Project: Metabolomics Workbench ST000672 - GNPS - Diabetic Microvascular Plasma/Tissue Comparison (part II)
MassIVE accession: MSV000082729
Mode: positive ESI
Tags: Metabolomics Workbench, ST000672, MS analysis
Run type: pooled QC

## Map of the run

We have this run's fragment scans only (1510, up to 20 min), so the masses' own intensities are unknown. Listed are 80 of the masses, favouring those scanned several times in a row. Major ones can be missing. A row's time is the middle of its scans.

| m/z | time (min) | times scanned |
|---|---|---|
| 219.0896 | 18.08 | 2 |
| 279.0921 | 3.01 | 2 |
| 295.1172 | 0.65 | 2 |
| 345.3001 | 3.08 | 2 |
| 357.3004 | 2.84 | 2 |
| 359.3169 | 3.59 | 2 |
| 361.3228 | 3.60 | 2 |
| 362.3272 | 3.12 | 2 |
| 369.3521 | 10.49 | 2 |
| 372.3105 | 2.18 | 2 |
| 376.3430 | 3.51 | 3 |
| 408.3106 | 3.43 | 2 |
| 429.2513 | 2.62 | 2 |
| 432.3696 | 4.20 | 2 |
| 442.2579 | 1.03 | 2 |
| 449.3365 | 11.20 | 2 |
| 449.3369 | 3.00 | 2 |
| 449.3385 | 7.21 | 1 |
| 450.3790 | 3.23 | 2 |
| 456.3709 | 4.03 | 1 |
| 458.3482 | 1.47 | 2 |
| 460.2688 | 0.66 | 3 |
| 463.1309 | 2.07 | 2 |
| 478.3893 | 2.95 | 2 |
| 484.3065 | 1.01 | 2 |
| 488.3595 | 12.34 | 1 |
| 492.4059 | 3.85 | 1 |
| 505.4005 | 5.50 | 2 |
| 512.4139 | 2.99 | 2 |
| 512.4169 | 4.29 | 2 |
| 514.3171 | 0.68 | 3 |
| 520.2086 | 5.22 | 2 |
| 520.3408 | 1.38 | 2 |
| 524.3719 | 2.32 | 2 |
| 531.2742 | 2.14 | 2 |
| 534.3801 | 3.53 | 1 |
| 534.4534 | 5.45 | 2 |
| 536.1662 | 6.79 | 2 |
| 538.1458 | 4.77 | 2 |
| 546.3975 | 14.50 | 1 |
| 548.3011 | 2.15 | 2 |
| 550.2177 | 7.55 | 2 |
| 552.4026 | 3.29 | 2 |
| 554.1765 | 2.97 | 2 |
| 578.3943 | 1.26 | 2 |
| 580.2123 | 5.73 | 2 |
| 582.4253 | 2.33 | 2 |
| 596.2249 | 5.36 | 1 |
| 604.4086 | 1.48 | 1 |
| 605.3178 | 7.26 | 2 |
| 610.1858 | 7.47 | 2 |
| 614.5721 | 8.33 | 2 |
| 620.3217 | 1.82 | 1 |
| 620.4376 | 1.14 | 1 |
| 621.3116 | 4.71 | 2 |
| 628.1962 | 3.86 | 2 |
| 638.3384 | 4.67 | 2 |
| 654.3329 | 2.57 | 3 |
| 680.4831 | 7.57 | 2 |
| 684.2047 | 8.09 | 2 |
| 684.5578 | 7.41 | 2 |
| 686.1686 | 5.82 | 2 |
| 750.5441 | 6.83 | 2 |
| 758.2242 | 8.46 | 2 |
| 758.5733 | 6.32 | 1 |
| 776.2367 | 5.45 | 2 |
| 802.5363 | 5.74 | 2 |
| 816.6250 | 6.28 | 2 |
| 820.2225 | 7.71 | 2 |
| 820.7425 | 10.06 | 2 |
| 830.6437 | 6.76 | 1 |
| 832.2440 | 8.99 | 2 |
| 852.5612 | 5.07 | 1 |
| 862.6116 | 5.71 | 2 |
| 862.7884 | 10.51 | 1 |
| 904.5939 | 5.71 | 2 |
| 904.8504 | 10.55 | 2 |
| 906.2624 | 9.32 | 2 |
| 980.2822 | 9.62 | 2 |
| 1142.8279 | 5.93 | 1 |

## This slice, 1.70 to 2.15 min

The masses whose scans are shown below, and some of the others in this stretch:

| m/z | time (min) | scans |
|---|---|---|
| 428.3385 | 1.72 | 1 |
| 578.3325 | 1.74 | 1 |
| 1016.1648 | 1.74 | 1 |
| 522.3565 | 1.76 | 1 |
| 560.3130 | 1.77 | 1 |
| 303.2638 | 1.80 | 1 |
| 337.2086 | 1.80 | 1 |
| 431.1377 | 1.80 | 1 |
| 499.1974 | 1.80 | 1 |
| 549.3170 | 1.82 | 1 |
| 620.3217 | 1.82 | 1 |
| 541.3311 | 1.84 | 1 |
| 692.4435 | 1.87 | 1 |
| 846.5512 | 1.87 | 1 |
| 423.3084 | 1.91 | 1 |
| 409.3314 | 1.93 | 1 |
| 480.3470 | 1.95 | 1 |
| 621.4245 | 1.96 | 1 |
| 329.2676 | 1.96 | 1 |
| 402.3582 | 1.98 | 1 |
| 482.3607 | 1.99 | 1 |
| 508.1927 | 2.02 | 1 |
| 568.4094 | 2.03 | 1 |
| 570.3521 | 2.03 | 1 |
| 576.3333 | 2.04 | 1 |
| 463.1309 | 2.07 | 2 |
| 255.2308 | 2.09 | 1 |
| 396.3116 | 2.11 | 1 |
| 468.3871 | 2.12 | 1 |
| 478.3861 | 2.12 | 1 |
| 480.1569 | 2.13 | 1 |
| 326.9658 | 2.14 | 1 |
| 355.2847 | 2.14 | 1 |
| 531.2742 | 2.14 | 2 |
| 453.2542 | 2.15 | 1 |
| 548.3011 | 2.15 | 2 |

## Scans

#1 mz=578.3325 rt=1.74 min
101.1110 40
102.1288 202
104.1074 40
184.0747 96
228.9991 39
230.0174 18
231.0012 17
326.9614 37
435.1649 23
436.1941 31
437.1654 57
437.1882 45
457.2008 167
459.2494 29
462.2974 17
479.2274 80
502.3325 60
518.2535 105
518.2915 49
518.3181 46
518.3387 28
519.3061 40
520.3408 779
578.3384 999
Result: Fragments with one fitting formula: 104.1074 C5H14NO+, 102.1288 C6H16N+. No formula scored well. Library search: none.

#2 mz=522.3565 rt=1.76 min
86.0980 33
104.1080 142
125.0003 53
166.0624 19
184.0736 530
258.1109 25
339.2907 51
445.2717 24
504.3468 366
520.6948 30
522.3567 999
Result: LPC 18:1, C26H52NO7P, [M+H]+; lysophosphatidylcholine by its class-specific fragments.
Peaks: 86.0980 C5H12N+; 104.1080 C5H14NO+; 125.0003 C2H6O4P+; 184.0736 C5H15NO4P+; 258.1109 C8H21NO6P+; 339.2907 C21H39O3+; 445.2717 C23H42O6P+; 504.3468 C26H51NO6P+ (loss of H2O); 522.3567 C26H53NO7P+ precursor

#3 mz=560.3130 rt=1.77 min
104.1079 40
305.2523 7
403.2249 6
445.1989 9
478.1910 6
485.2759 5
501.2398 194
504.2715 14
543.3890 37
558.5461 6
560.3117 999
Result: Elutes with scan 2, and the two masses fit one molecule, C26H52NO7P, as [M+H]+ there and [M+K]+ here. Probably LPC 18:1, C26H52NO7P, as [M+K]+. (p = 0.73).
Peaks: 104.1079 C5H14NO+; 501.2398 C23H43KO7P+ (loss of C3H9N); 560.3117 C26H52KNO7P+ precursor

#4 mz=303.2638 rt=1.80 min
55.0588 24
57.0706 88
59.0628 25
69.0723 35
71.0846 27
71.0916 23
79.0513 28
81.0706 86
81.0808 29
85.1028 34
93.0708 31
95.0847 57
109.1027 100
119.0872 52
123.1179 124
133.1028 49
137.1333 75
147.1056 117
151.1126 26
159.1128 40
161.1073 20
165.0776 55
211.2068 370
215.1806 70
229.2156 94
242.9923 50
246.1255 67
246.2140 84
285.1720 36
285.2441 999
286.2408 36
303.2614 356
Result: Fragments with one fitting formula: 81.0706 C6H9+, 57.0706 C4H9+. No formula scored well. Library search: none.

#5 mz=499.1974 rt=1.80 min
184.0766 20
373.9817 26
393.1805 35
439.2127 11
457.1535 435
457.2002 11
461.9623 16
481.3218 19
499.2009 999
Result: Best ion formula, uncertain: C22H38NaO7P2+. This ion alone may not settle the call. (p = 0.53).
Peaks: 457.1535 C19H32NaO7P2+ (loss of C3H6); 499.2009 C22H38NaO7P2+ precursor

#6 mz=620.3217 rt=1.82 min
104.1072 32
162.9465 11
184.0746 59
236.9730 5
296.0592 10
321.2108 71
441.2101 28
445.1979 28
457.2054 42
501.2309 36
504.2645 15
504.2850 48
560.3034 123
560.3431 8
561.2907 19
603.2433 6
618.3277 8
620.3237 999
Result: Losses from the precursor: C2H4O2 to 560.3034. Fragments with one fitting formula: 104.1072 C5H14NO+. No formula scored well. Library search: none.

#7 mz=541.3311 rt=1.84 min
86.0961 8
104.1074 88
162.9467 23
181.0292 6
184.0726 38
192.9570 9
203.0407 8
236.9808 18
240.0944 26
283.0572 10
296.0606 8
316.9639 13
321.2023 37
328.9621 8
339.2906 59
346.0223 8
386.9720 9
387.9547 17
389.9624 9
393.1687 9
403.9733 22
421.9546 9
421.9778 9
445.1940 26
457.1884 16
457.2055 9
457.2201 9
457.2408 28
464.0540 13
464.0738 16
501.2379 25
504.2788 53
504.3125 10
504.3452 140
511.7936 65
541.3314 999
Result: Fragments with one fitting formula: 104.1074 C5H14NO+, 86.0961 C5H12N+. No formula scored well. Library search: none.

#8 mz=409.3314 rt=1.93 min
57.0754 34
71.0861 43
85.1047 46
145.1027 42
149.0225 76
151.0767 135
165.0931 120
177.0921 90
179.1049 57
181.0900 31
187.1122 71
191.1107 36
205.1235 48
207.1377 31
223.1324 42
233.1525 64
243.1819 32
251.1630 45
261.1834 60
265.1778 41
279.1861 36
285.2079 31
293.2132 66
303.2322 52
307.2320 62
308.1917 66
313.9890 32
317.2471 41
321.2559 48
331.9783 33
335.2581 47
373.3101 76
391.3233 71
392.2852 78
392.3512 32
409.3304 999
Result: Losses from the precursor: H2O to 391.3233, 2 H2O to 373.3101. Fragments with one fitting formula: 145.1027 C11H13+, 71.0861 C5H11+. No formula scored well. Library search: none.

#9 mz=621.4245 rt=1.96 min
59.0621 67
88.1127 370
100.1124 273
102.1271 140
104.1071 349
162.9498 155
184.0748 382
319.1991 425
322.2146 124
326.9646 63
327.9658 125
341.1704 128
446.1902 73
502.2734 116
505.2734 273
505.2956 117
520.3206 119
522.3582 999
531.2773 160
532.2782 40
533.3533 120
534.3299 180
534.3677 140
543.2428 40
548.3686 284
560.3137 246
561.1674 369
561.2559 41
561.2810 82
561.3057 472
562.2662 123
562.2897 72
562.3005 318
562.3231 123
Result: Best ion formula, uncertain: C31H62N2O8P+. This ion alone may not settle the call.

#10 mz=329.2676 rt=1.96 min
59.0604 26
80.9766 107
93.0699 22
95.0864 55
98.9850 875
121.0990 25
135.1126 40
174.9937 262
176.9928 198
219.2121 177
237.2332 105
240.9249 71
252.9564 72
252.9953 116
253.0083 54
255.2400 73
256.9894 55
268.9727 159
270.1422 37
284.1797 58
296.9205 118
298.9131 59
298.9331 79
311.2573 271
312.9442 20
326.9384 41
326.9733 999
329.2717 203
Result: Best ion formula, uncertain: C19H37O4+. A better scan would help confirm this. Much of the strong signal is not assigned to this ion.

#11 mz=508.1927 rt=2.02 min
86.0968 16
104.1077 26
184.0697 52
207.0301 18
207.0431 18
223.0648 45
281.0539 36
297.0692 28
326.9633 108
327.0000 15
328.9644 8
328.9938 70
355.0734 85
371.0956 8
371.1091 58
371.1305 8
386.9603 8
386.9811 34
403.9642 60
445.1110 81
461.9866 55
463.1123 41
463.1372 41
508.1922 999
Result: Losses from the precursor: C2H7N to 463.1372. Fragments with one fitting formula: 104.1077 C5H14NO+, 86.0968 C5H12N+. No formula scored well. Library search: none.

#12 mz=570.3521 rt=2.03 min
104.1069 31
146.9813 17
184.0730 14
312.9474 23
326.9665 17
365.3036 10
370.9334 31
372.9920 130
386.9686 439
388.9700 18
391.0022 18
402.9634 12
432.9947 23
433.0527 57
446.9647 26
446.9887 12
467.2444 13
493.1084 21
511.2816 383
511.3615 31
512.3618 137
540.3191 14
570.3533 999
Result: Best ion formula, uncertain: C28H54NNaO7P+. This ion alone may not settle the call.

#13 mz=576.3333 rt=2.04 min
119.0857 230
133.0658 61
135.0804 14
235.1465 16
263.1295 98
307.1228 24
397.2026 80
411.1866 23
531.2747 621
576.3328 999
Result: Losses from the precursor: C2H7N to 531.2747. Fragments with one fitting formula: 119.0857 C9H11+. No formula scored well. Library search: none.

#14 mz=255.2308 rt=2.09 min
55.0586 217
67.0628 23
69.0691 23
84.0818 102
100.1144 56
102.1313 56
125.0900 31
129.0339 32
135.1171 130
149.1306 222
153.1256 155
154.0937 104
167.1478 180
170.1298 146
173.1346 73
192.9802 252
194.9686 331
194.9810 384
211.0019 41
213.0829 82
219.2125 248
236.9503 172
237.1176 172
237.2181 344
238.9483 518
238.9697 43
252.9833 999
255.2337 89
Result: No formula scored well. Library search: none.

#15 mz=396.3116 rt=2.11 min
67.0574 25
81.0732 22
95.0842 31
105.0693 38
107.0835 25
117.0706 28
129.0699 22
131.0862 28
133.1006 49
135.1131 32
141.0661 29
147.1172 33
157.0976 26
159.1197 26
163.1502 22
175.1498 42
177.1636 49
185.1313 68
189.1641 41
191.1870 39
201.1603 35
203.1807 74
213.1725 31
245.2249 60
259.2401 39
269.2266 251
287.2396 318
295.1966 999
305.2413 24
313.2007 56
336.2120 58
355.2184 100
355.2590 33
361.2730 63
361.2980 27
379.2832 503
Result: Best ion formula, uncertain: C23H42NO4+. This ion alone may not settle the call.

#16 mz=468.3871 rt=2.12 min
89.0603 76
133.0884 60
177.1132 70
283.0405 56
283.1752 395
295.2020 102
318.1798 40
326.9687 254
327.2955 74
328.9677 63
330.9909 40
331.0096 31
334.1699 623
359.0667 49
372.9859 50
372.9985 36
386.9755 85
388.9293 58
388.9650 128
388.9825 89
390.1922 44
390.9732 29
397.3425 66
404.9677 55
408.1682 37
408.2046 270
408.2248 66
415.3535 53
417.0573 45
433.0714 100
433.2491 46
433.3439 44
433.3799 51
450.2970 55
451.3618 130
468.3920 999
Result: Losses from the precursor: NH3 to 451.3618. Fragments with one fitting formula: 89.0603 C4H9O2+. No formula scored well. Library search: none.

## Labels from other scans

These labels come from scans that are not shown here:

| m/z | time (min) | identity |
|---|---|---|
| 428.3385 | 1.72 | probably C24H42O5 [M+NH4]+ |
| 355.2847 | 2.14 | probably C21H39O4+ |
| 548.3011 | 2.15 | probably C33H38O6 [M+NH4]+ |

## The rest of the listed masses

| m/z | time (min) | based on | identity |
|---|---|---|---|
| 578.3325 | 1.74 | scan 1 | unknown |
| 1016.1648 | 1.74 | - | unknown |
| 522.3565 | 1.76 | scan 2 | LPC 18:1, C26H52NO7P [M+H]+ |
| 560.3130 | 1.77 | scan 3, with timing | probably [M+K]+ of the molecule that gives 522.3565 (LPC 18:1) |
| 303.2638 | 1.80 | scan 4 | unknown |
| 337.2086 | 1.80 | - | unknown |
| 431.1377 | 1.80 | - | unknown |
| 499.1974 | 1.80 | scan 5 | tentatively C22H38NaO7P2+ |
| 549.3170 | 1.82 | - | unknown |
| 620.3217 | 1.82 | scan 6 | unknown |
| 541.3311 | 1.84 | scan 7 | unknown |
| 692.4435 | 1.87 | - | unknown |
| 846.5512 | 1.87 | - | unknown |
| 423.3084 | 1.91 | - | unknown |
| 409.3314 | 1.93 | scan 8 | unknown |
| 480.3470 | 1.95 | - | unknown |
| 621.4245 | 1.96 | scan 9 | tentatively C31H62N2O8P+ |
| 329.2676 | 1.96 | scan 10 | tentatively C19H37O4+ (the spectrum may be mixed) |
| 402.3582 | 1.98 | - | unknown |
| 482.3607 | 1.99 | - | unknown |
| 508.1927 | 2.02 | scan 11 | unknown |
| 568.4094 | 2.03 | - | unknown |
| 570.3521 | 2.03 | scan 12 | tentatively C28H54NNaO7P+ |
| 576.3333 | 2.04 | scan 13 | unknown |
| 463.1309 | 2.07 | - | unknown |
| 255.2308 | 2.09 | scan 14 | unknown |
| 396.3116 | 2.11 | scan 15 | tentatively C23H42NO4+ |
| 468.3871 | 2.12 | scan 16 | unknown |
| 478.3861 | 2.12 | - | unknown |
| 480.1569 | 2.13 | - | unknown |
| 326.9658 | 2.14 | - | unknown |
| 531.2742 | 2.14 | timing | probably [M+H]+ of the molecule that gives 548.3011 (C33H38O6) |
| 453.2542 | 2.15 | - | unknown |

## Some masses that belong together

- At 1.76 min, 2 masses probably come from one molecule, LPC 18:1 (C26H52NO7P): 522.3565 [M+H]+ and 560.3130 [M+K]+.
- At 2.15 min, 2 masses probably come from one molecule, C33H38O6: 548.3011 [M+NH4]+ and 531.2742 [M+H]+.